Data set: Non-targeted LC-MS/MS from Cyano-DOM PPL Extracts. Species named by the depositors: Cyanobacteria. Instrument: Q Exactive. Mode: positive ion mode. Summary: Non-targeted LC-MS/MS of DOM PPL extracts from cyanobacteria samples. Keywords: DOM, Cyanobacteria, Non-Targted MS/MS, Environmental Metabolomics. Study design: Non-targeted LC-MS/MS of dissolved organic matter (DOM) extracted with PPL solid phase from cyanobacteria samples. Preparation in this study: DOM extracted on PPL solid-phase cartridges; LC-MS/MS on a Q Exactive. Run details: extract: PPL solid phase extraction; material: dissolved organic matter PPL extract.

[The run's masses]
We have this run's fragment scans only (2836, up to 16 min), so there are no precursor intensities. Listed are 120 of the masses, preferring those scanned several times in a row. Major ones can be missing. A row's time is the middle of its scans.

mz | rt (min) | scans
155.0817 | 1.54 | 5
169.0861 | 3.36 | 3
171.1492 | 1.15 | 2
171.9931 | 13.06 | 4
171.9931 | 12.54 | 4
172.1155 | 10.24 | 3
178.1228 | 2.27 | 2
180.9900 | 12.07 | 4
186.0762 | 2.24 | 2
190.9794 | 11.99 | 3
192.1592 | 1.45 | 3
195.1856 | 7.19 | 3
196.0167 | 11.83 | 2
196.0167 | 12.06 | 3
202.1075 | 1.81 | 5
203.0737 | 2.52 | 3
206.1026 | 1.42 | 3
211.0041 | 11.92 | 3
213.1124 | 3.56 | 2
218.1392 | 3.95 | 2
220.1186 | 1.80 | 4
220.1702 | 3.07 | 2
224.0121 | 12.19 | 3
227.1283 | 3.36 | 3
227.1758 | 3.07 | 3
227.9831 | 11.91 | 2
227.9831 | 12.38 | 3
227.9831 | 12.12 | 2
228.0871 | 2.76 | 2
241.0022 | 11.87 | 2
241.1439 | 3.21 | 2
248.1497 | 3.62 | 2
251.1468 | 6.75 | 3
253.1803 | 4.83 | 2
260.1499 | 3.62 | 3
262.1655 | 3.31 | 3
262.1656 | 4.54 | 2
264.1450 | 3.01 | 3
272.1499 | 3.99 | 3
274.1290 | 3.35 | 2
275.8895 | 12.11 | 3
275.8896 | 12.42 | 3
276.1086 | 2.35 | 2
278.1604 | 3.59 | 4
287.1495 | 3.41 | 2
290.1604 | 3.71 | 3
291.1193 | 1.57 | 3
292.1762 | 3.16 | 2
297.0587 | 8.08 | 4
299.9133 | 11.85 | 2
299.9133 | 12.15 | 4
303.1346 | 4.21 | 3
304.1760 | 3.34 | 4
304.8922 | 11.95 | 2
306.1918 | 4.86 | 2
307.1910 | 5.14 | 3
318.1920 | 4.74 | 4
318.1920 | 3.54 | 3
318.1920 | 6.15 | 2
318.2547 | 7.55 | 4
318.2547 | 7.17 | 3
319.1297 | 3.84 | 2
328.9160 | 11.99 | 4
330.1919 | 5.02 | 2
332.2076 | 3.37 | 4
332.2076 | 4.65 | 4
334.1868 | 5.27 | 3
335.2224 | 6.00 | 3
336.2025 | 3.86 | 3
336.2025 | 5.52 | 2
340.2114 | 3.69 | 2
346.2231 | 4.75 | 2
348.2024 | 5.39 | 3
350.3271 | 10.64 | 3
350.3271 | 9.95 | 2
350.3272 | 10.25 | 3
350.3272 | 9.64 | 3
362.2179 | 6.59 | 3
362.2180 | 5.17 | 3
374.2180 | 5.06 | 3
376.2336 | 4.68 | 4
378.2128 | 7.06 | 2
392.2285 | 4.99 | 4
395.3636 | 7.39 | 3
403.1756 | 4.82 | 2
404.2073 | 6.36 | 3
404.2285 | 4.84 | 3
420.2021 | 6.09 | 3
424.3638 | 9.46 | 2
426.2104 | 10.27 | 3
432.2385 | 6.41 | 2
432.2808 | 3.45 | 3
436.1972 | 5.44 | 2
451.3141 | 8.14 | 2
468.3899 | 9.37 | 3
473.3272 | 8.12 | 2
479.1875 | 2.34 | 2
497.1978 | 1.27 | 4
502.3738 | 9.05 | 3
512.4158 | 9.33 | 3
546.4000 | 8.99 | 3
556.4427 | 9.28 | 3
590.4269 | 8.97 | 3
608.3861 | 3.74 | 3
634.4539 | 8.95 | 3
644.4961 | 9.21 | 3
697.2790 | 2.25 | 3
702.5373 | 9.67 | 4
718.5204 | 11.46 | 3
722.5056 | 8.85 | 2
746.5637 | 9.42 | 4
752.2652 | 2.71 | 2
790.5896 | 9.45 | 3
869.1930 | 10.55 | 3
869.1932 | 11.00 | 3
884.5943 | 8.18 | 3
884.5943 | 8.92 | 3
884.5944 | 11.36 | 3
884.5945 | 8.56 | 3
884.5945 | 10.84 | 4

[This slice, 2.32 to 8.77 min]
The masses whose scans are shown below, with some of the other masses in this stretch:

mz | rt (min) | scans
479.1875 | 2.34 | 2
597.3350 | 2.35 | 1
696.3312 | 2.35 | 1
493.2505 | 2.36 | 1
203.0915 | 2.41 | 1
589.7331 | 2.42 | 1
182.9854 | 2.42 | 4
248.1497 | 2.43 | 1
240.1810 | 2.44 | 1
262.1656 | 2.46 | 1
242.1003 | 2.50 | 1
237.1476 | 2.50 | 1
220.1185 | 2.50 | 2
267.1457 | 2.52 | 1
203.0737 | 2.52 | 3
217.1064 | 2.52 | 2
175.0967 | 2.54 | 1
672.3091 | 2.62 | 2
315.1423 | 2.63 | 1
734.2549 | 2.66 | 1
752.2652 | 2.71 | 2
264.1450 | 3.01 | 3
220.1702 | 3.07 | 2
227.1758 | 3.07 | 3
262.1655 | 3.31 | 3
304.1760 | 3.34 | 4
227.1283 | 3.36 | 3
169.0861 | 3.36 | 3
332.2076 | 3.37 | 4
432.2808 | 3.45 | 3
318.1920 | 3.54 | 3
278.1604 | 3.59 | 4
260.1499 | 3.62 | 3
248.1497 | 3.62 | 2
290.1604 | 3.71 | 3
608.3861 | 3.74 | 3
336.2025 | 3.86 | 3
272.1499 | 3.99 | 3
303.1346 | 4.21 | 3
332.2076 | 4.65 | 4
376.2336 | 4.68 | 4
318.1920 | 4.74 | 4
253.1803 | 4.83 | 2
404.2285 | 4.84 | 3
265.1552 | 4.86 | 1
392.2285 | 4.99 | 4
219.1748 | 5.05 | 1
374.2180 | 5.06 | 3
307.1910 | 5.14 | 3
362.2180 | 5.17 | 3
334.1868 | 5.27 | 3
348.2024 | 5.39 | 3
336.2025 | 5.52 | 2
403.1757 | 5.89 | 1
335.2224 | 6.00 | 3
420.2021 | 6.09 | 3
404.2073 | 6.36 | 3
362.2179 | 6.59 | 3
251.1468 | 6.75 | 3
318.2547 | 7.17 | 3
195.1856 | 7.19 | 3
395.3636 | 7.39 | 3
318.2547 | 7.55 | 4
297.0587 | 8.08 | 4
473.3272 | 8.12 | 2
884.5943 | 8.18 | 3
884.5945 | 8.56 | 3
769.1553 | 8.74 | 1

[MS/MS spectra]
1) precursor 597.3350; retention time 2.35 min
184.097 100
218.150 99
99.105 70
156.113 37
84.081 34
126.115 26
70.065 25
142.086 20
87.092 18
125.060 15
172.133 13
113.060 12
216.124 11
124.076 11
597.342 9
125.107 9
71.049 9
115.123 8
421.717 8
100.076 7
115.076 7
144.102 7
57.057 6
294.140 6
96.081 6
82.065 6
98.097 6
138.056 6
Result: Fragments with one fitting formula: 156.113 C7H14N3O+, 125.060 C7H9O2+, 87.092 C4H11N2+, 84.081 C5H10N+, 70.065 C4H8N+.

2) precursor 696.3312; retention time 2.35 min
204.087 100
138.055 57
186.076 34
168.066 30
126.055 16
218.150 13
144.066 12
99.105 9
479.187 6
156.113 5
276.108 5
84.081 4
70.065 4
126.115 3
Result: Tentative composition C28H50N5O15+.

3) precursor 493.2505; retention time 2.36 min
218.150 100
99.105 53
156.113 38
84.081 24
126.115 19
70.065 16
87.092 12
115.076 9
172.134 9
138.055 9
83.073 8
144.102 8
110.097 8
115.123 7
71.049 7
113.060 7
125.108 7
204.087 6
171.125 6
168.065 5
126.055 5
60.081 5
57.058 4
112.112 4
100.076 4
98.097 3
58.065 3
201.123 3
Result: Tentative composition C20H37N4O10+. This ion alone may not settle the call.

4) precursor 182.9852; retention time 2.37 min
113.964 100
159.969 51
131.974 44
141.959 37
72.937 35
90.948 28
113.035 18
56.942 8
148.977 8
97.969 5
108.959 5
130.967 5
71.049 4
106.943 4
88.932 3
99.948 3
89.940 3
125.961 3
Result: Likely inorganic or metal-containing ion.

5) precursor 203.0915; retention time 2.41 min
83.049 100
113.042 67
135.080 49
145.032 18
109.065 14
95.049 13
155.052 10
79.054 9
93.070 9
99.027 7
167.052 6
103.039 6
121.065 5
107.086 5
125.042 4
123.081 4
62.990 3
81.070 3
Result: Composition C9H15O5+; not identified further. A better scan would help confirm this.

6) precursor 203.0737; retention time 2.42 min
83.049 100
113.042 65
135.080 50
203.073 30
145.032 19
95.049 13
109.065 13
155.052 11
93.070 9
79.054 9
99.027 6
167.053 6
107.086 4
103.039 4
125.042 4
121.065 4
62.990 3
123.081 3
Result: Ranked ion formulas (unconfirmed): C9H15O3S+, score 0.88. If C9H15O3S+: assigned product ions: 145.032 C6H9O2S+, 135.080 C9H11O+, 113.042 C6H9S+, 83.049 C5H7O+.

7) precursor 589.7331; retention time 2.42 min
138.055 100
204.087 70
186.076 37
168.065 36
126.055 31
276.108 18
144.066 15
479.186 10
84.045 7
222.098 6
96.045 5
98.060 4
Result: Fragments with one fitting formula: 144.066 C6H10NO3+, 96.045 C5H6NO+, 84.045 C4H6NO+.

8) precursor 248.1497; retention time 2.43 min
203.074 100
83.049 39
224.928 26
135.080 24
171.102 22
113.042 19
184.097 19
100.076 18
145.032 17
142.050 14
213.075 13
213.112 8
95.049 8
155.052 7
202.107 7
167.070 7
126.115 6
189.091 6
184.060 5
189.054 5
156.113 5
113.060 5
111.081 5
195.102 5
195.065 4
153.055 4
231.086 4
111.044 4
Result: Tentative composition C11H22NO5+. Much of the strong signal is not assigned to this ion.

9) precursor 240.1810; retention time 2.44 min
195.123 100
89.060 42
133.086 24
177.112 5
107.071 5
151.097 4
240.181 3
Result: Precursor loses C2H7N to 195.123. Likely 3,6,9,12-Tetraoxatetradecan-1-ol, CCOCCOCCOCCOCCO (C10H22O5, [M+NH4]+).
Structure candidates for C10H22O5 [M+NH4]+, most likely first:
3,6,9,12-Tetraoxatetradecan-1-ol, CCOCCOCCOCCOCCO 0.73
something else 0.27

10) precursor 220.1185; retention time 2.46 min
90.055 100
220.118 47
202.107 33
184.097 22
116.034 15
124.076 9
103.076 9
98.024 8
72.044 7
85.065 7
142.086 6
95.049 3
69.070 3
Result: [M+H]+, C9H17NO5, CC(C)(CO)C(O)C(=O)NCCC(=O)O, pantothenic acid [level 2]

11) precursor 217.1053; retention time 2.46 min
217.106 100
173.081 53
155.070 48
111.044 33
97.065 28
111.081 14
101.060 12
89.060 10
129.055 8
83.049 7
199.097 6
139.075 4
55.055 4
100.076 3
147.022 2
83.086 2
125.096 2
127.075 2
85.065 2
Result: Likely Azimexon, CC(C)(N1CC1C#N)N1CC1C(N)=O (C9H14N4O, [M+Na]+). A better scan would help confirm this.
Structure candidates for C9H14N4O [M+Na]+, most likely first:
Azimexon, CC(C)(N1CC1C#N)N1CC1C(N)=O 0.71
something else 0.29

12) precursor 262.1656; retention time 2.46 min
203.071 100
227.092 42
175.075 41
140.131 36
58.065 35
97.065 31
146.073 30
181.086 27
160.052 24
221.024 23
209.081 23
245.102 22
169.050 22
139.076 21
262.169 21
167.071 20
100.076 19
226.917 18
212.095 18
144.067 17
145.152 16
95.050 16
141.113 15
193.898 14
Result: Tentative composition C12H24NO5+. A better scan would help confirm this.

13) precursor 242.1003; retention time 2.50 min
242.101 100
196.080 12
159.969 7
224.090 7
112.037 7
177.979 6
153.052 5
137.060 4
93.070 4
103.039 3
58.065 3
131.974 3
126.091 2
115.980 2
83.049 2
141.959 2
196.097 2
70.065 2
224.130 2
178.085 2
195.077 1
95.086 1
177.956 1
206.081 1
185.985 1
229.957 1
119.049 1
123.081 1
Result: Appears at about the same time as scan 10, and together they fit one molecule, C9H17NO5, as [M+H]+ there and [M+Na]+ here. The ion is then C9H17NNaO5+.

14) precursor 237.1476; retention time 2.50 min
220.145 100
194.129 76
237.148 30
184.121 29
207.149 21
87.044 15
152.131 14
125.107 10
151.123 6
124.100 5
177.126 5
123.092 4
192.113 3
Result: Fragments with one fitting formula: 87.044 C4H7O2+.

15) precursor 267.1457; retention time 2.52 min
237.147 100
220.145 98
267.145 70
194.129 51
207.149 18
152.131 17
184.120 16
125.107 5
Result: Ranked ion formulas (unconfirmed): C12H19N4O3+, score 0.70. The first would be C12H18N4O3 as [M+H]+. If C12H19N4O3+: fragments: 194.129 C10H16N3O+, 125.107 C7H13N2+.

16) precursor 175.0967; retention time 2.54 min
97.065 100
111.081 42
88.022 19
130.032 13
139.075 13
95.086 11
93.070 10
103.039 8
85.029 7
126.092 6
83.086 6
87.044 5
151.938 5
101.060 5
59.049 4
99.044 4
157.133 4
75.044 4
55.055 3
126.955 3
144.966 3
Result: Precursor loses 2 H2O to 139.075, CH2O2 + H2O to 111.081. C8H15O4+; most likely C8H14O4 as [M+H]+. No structure assigned.

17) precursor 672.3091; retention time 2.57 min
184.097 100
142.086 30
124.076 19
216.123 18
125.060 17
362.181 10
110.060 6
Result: Assigned ions: 216.123 C10H18NO4+, 184.097 C9H14NO3+, 142.086 C7H12NO2+, 124.076 C7H10NO+. C28H50NO17+; most likely C28H49NO17 as [M+H]+. No structure assigned.

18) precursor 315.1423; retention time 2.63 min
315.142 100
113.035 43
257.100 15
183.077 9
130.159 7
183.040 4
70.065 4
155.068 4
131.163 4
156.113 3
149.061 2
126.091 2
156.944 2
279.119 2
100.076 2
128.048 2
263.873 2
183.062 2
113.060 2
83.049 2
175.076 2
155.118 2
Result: Composition C13H24NaO7+; not identified further. This ion alone may not settle the call.

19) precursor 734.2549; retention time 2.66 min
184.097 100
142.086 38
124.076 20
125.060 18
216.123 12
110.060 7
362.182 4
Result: Fragments with one fitting formula: 110.060 C6H8NO+. Ranked ion formulas (unconfirmed): C24H48NO24+, score 0.09.

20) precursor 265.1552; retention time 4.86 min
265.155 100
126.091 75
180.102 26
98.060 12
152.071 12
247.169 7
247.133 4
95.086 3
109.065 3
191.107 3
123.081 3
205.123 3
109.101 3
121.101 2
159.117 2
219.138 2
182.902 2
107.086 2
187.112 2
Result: Tentative composition C14H21N2O3+. This spectrum alone may not be enough to confirm it.

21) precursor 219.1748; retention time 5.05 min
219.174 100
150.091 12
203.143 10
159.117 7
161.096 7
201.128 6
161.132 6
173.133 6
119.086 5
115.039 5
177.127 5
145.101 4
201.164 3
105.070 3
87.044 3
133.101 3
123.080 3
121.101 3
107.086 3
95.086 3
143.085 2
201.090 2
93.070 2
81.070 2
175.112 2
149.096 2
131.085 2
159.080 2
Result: Precursor loses H2O to 201.164, C3H6 to 177.127, C2H6O to 173.133. Composition C15H23O+; not identified further.
Structure candidates for C15H22O [M+H]+, most likely first:
Nootkatone, C=C(C)C1CCC2=CC(=O)CC(C)C2(C)C1 0.12
something else 0.88

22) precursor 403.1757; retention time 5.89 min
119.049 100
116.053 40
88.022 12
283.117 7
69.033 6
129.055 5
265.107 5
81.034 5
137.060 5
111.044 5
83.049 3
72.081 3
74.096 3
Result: C22H27O7+; most likely C22H26O7 as [M+H]+. No structure assigned.

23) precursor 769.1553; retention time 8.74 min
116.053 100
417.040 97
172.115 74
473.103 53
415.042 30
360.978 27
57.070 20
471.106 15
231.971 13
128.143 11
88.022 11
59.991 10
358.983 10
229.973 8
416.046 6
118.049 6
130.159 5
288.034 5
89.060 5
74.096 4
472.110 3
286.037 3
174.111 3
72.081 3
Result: Fragments with one fitting formula: 130.159 C8H20N+, 128.143 C8H18N+, 57.070 C4H9+.

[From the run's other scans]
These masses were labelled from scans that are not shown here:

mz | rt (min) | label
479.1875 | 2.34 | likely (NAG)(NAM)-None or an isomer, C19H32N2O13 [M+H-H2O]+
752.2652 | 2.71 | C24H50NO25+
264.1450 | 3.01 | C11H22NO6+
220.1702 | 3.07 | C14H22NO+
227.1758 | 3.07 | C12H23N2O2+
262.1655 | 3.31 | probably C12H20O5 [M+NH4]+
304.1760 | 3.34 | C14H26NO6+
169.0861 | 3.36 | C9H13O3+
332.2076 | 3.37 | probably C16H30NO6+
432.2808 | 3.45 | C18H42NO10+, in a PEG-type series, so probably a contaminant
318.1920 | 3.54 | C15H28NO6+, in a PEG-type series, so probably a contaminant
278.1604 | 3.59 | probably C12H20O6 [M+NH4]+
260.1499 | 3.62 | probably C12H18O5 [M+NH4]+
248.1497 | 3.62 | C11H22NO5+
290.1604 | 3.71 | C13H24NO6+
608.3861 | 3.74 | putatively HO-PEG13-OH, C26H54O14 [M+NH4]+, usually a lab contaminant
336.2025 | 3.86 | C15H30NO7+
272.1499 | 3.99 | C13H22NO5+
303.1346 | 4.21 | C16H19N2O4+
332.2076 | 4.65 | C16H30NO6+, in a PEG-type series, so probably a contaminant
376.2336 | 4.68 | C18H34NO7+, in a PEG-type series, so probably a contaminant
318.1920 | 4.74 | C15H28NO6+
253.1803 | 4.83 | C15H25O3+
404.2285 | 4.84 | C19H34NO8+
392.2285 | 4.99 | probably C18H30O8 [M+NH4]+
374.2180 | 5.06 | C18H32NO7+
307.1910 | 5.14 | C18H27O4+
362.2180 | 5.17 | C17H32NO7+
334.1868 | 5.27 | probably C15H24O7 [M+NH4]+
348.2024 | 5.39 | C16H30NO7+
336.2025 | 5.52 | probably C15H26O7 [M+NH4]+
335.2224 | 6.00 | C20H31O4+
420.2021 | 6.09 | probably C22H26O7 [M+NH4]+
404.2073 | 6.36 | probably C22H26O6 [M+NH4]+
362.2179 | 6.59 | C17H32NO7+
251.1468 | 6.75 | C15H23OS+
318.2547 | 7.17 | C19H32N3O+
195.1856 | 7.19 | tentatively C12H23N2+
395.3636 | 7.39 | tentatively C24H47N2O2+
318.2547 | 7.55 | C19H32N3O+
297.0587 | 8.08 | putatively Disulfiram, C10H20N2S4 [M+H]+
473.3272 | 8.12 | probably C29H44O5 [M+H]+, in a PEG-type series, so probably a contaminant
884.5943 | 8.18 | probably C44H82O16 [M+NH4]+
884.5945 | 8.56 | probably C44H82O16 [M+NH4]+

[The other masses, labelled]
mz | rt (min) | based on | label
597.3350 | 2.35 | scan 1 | unknown
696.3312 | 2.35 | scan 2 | tentatively C28H50N5O15+
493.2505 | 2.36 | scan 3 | tentatively C20H37N4O10+
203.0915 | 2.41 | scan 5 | probably C9H15O5+
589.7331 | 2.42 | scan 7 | unknown
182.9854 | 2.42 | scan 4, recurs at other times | probably an inorganic or metal-containing ion (perhaps background, or a peak's tail)
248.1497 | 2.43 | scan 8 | tentatively C11H22NO5+ (the spectrum may be mixed)
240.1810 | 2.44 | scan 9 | likely 3,6,9,12-Tetraoxatetradecan-1-ol, C10H22O5 [M+NH4]+, usually a lab contaminant
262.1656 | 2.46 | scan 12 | tentatively C12H24NO5+
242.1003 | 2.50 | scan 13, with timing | probably [M+Na]+ of the molecule that gives 220.1185 (putatively pantothenic acid)
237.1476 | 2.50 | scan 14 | unknown
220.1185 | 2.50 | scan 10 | putatively pantothenic acid, C9H17NO5 [M+H]+
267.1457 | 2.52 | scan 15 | unknown
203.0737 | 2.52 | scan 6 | unknown
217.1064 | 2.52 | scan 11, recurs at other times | likely Azimexon, C9H14N4O [M+Na]+ (perhaps background, or a peak's tail)
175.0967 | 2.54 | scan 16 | probably C8H14O4 [M+H]+
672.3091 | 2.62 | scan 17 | probably C28H49NO17 [M+H]+
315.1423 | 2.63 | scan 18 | probably C13H24NaO7+
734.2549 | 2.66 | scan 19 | unknown
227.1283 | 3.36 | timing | probably [M+H-H2O]+ of the molecule that gives 262.1655 (C12H20O5)
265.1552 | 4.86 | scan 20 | tentatively C14H21N2O3+
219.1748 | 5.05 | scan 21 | C15H23O+
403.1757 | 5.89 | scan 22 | probably C22H26O7 [M+H]+
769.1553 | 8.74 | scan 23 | unknown

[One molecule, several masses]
- At 2.50 min, 2 masses probably come from one molecule, putatively pantothenic acid (C9H17NO5): 220.1185 [M+H]+ and 242.1003 [M+Na]+.
- At 3.31 min, 2 masses probably come from one molecule, C12H20O5: 262.1655 [M+NH4]+ and 227.1283 [M+H-H2O]+.